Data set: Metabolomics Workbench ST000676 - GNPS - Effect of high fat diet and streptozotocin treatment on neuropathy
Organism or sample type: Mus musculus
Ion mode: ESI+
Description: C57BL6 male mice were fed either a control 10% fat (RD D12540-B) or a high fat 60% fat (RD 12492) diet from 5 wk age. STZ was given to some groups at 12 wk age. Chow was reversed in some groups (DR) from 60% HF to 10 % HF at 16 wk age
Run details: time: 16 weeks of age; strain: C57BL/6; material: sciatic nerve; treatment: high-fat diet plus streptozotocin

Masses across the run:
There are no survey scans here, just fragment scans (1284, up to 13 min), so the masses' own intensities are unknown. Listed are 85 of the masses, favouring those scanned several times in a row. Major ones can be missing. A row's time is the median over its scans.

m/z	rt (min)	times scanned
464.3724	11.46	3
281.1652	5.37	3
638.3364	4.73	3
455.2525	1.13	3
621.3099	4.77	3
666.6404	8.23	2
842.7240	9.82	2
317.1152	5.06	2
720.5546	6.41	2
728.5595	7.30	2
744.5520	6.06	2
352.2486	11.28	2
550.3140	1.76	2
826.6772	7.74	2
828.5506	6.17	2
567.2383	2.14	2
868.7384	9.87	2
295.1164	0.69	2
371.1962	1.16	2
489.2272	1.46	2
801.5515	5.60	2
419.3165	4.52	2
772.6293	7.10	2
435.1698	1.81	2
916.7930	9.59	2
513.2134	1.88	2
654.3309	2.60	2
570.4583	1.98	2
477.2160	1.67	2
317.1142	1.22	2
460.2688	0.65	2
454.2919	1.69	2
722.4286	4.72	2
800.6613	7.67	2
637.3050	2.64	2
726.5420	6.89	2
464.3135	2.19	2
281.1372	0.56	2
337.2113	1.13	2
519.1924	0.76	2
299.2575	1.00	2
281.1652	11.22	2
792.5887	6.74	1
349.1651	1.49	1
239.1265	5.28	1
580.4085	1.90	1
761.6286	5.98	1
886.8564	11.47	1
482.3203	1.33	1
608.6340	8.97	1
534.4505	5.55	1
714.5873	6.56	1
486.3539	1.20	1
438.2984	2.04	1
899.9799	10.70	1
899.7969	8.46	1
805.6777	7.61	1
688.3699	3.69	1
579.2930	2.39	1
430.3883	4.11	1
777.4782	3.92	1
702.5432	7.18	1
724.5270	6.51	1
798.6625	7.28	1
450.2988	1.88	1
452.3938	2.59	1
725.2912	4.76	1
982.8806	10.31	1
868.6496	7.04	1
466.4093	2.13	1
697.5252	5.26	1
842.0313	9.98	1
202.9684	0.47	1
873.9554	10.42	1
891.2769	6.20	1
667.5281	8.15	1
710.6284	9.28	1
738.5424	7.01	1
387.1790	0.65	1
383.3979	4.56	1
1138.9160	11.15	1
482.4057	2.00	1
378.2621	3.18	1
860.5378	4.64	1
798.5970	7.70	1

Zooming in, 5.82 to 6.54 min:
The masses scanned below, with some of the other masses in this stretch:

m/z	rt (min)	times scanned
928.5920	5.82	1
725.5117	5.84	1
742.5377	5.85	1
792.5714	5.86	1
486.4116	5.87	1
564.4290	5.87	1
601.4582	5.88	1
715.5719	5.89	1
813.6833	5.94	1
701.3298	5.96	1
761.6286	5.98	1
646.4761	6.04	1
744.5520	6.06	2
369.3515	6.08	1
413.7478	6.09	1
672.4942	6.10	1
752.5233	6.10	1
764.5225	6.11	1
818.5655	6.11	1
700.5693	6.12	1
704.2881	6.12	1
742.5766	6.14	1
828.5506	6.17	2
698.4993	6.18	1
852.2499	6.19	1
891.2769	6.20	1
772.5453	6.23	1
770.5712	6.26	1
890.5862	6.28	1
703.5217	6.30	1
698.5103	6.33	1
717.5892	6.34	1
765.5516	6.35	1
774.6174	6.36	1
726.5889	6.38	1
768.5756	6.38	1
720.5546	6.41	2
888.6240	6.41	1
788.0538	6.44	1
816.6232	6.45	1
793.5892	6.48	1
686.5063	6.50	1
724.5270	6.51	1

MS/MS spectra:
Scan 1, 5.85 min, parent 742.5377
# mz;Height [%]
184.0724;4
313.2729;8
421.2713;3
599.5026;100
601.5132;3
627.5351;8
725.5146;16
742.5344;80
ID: [M+NH4]+ of C41H73O8P; a weak lead is CCCCCC=CCC=CCC=CCC=CCCCC(=O)OC(COC(=O)CCCCCCCCCCCCCCC)COP(=O)(O)OCC or something close to it. Confidence 0.52. Likely class: Glycerophospholipids.
Annotated peaks: m/z 742.5344 C41H77NO8P+ precursor; m/z 725.5146 C41H74O8P+ (NH3 lost); m/z 599.5026 C39H67O4+; m/z 313.2729 C19H37O3+

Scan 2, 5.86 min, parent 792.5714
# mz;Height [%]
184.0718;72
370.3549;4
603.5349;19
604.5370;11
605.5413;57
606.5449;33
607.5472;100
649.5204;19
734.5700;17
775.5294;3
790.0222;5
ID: Best ion formula, uncertain: C42H83NO10P+. A better scan would help confirm this. Confidence 0.58.
Annotated peaks: m/z 734.5700 C40H81NO8P+ (C2H2O2 lost); m/z 606.5449 C38H72NO4+; m/z 603.5349 C39H71O4+

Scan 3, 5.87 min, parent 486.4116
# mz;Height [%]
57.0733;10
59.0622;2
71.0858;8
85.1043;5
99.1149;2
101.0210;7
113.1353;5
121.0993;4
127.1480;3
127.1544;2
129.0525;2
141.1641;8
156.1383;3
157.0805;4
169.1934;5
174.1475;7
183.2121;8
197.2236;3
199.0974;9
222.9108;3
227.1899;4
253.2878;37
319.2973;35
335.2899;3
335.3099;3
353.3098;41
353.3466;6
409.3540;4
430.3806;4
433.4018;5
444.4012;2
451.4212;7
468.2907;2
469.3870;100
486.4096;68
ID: Ranked ion formulas (unconfirmed): C32H56NS+, score 0.08. By mass alone: 141.1641 C10H21+, 71.0858 C5H11+.

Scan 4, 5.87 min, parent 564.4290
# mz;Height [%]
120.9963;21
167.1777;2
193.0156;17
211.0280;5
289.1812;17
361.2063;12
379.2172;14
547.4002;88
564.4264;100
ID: [M+NH4]+ of C30H58O6S; a weak lead is Propanoic acid, 3,3'-sulfonylbis-, didodecyl ester, CCCCCCCCCCCCOC(=O)CCS(=O)(=O)CCC(=O)OCCCCCCCCCCCC or something close to it. Confidence 0.61.
Annotated peaks: m/z 564.4264 C30H62NO6S+ precursor; m/z 547.4002 C30H59O6S+ (NH3 lost); m/z 289.1812 C15H29O3S+; m/z 211.0280 C6H11O6S+; m/z 193.0156 C6H9O5S+

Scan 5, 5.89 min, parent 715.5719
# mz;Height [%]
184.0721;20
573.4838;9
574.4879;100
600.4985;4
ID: Tentatively the lipid SM 35:2;O2 (C40H79N2O6P, [M+H]+). Confidence 0.62.
Annotated peaks: m/z 184.0721 C5H15NO4P+

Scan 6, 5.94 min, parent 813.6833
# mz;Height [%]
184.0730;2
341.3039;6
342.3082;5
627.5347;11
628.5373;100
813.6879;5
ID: Best ion formula, uncertain: C47H94N2O6P+.

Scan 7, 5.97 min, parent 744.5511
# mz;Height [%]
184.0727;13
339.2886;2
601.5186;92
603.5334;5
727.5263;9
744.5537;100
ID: Best ion formula, uncertain: C41H79NO8P+. Confidence 0.77. Likely class: Glycerophospholipids.
Annotated peaks: m/z 744.5537 C41H79NO8P+ precursor; m/z 727.5263 C41H76O8P+ (NH3 lost); m/z 603.5334 C39H71O4+; m/z 601.5186 C39H69O4+; m/z 184.0727 C5H15NO4P+

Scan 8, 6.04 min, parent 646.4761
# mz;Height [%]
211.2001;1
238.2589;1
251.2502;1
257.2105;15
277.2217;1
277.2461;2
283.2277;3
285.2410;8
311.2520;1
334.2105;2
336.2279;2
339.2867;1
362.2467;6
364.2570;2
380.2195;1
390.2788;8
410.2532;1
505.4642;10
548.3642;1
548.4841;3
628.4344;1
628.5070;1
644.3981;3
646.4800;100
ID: Best ion formula, uncertain: C35H69NO7P+. A better scan would help confirm this. Confidence 0.70.
Annotated peaks: m/z 646.4800 C35H69NO7P+ precursor; m/z 380.2195 C17H35NO6P+; m/z 362.2467 C18H37NO4P+; m/z 336.2279 C16H35NO4P+; m/z 285.2410 C17H33O3+; m/z 283.2277 C17H31O3+; m/z 257.2105 C15H29O3+

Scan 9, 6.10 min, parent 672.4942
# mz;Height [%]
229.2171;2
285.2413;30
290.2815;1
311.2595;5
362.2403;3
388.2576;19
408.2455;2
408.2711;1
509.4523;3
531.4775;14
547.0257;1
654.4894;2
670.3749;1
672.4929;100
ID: C37H71NO7P+; most likely C37H70NO7P as [M+H]+. No structure assigned. Confidence 0.82. Likely class: Glycerophospholipids. A better scan would help confirm this.
Annotated peaks: m/z 672.4929 C37H71NO7P+ precursor; m/z 531.4775 C35H63O3+; m/z 311.2595 C22H33N+•; m/z 285.2413 C17H33O3+; m/z 229.2171 C14H29O2+

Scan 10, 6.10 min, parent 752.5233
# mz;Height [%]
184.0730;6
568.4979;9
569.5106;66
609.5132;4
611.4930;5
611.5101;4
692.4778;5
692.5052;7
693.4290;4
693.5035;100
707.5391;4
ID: Best ion formula, uncertain: C42H75NO8P+. A better scan would help confirm this.

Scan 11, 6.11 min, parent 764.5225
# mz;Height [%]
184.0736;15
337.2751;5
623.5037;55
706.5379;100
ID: Best ion formula, uncertain: C43H75NO8P+.

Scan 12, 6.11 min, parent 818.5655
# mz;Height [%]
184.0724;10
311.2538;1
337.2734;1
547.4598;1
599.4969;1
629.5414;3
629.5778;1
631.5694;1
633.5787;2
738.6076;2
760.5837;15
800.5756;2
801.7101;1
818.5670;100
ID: Best ion formula, uncertain: C47H81NO8P+. A better scan would help confirm this.

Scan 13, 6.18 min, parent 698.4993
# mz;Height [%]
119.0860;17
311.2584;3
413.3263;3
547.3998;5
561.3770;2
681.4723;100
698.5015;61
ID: Best ion formula, uncertain: C42H68NO7+. Confidence 0.58.
Annotated peaks: m/z 698.5015 C42H68NO7+ precursor; m/z 681.4723 C42H65O7+ (NH3 lost); m/z 547.3998 C33H55O6+; m/z 119.0860 C9H11+

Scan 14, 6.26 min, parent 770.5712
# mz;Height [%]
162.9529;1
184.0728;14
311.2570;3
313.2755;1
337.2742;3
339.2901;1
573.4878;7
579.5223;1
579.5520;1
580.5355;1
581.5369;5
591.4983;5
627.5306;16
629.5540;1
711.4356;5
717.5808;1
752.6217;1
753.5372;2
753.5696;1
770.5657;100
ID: Best ion formula, uncertain: C43H81NO8P+. A better scan would help confirm this. Confidence 0.65.
Annotated peaks: m/z 770.5657 C43H81NO8P+ precursor; m/z 753.5372 C43H78O8P+ (NH3 lost); m/z 627.5306 C41H71O4+; m/z 591.4983 C37H67O5+; m/z 579.5520 C41H71O+; m/z 573.4878 C37H65O4+; m/z 337.2742 C21H37O3+; m/z 311.2570 C19H35O3+; m/z 184.0728 C5H15NO4P+

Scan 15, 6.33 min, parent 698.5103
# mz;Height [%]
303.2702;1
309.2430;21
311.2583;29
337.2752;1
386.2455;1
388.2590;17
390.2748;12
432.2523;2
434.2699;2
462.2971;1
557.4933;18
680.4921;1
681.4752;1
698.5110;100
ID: Tentatively the lipid PE O-34:4 (C39H72NO7P, [M+H]+). Confidence 0.51.
Annotated peaks: m/z 698.5110 C39H73NO7P+ precursor; m/z 557.4933 C37H65O3+; m/z 432.2523 C21H39NO6P+; m/z 390.2748 C20H41NO4P+; m/z 388.2590 C20H39NO4P+; m/z 311.2583 C19H35O3+; m/z 309.2430 C19H33O3+

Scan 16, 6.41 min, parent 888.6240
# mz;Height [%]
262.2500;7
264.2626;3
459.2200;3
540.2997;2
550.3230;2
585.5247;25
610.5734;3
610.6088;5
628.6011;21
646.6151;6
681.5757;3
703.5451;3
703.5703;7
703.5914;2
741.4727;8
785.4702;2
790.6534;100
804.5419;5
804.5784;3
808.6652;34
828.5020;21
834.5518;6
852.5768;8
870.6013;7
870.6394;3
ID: Tentatively the lipid SHexCer 42:3;O2 (C48H89NO11S, [M+H]+). Confidence 0.94.
Annotated peaks: m/z 808.6652 C48H90NO8+ (SO3 lost); m/z 804.5419 C46H78NO8S+; m/z 790.6534 C48H88NO7+ (H2O4S lost); m/z 646.6151 C42H80NO3+; m/z 628.6011 C42H78NO2+; m/z 610.6088 C39H80NO3+

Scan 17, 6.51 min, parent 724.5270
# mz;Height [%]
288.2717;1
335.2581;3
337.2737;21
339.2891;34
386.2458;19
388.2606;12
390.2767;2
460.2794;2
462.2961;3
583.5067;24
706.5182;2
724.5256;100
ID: Tentatively the lipid PE O-36:5 (C41H74NO7P, [M+H]+). Confidence 0.64.
Annotated peaks: m/z 724.5256 C41H75NO7P+ precursor; m/z 706.5182 C41H73NO6P+ (H2O lost); m/z 583.5067 C39H67O3+; m/z 462.2961 C23H45NO6P+; m/z 460.2794 C23H43NO6P+; m/z 339.2891 C21H39O3+; m/z 337.2737 C21H37O3+; m/z 335.2581 C21H35O3+

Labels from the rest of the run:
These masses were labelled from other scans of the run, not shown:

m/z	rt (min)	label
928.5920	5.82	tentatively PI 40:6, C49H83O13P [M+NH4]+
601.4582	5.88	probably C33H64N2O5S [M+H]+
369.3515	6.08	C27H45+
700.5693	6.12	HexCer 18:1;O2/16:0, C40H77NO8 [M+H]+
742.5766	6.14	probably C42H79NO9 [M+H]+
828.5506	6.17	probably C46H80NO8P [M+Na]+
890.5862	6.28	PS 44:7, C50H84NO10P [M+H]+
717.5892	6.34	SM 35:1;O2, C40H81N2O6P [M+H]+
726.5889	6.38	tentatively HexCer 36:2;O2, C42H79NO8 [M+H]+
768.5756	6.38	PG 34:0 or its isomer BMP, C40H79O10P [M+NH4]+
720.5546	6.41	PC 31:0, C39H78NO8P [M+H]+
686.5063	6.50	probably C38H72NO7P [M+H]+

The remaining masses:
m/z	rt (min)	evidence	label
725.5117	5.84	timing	probably [M+H]+ of the molecule that gives 742.5377 (C41H73O8P)
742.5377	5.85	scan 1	tentatively CCCCCC=CCC=CCC=CCC=CCCCC(=O)OC(COC(=O)CCCCCCCCCCCCCCC)COP(=O)(O)OCC or an isomer, C41H73O8P [M+NH4]+
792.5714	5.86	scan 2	tentatively C42H83NO10P+
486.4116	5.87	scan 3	unlabelled
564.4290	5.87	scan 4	tentatively Propanoic acid, 3,3'-sulfonylbis-, didodecyl ester or an isomer, C30H58O6S [M+NH4]+, usually a lab contaminant
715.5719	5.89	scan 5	tentatively SM 35:2;O2, C40H79N2O6P [M+H]+
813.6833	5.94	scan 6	tentatively C47H94N2O6P+
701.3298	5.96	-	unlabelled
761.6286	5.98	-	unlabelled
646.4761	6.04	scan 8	tentatively C35H69NO7P+
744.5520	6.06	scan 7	tentatively C41H79NO8P+
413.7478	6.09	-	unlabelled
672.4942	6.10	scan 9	probably C37H70NO7P [M+H]+
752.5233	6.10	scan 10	tentatively C42H75NO8P+
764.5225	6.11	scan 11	tentatively C43H75NO8P+
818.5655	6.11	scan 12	tentatively C47H81NO8P+
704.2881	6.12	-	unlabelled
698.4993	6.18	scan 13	tentatively C42H68NO7+
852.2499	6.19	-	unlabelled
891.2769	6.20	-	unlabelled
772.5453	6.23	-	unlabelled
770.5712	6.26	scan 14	tentatively C43H81NO8P+
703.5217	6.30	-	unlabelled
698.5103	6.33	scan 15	tentatively PE O-34:4, C39H72NO7P [M+H]+
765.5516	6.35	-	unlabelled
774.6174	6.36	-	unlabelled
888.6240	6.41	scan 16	tentatively SHexCer 42:3;O2, C48H89NO11S [M+H]+
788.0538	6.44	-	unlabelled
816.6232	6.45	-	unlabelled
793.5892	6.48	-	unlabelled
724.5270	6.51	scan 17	tentatively PE O-36:5, C41H74NO7P [M+H]+

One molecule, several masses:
- At 5.85 min, 2 masses probably come from one molecule, tentatively CCCCCC=CCC=CCC=CCC=CCCCC(=O)OC(COC(=O)CCCCCCCCCCCCCCC)COP(=O)(O)OCC or an isomer (C41H73O8P): 742.5377 [M+NH4]+ and 725.5117 [M+H]+.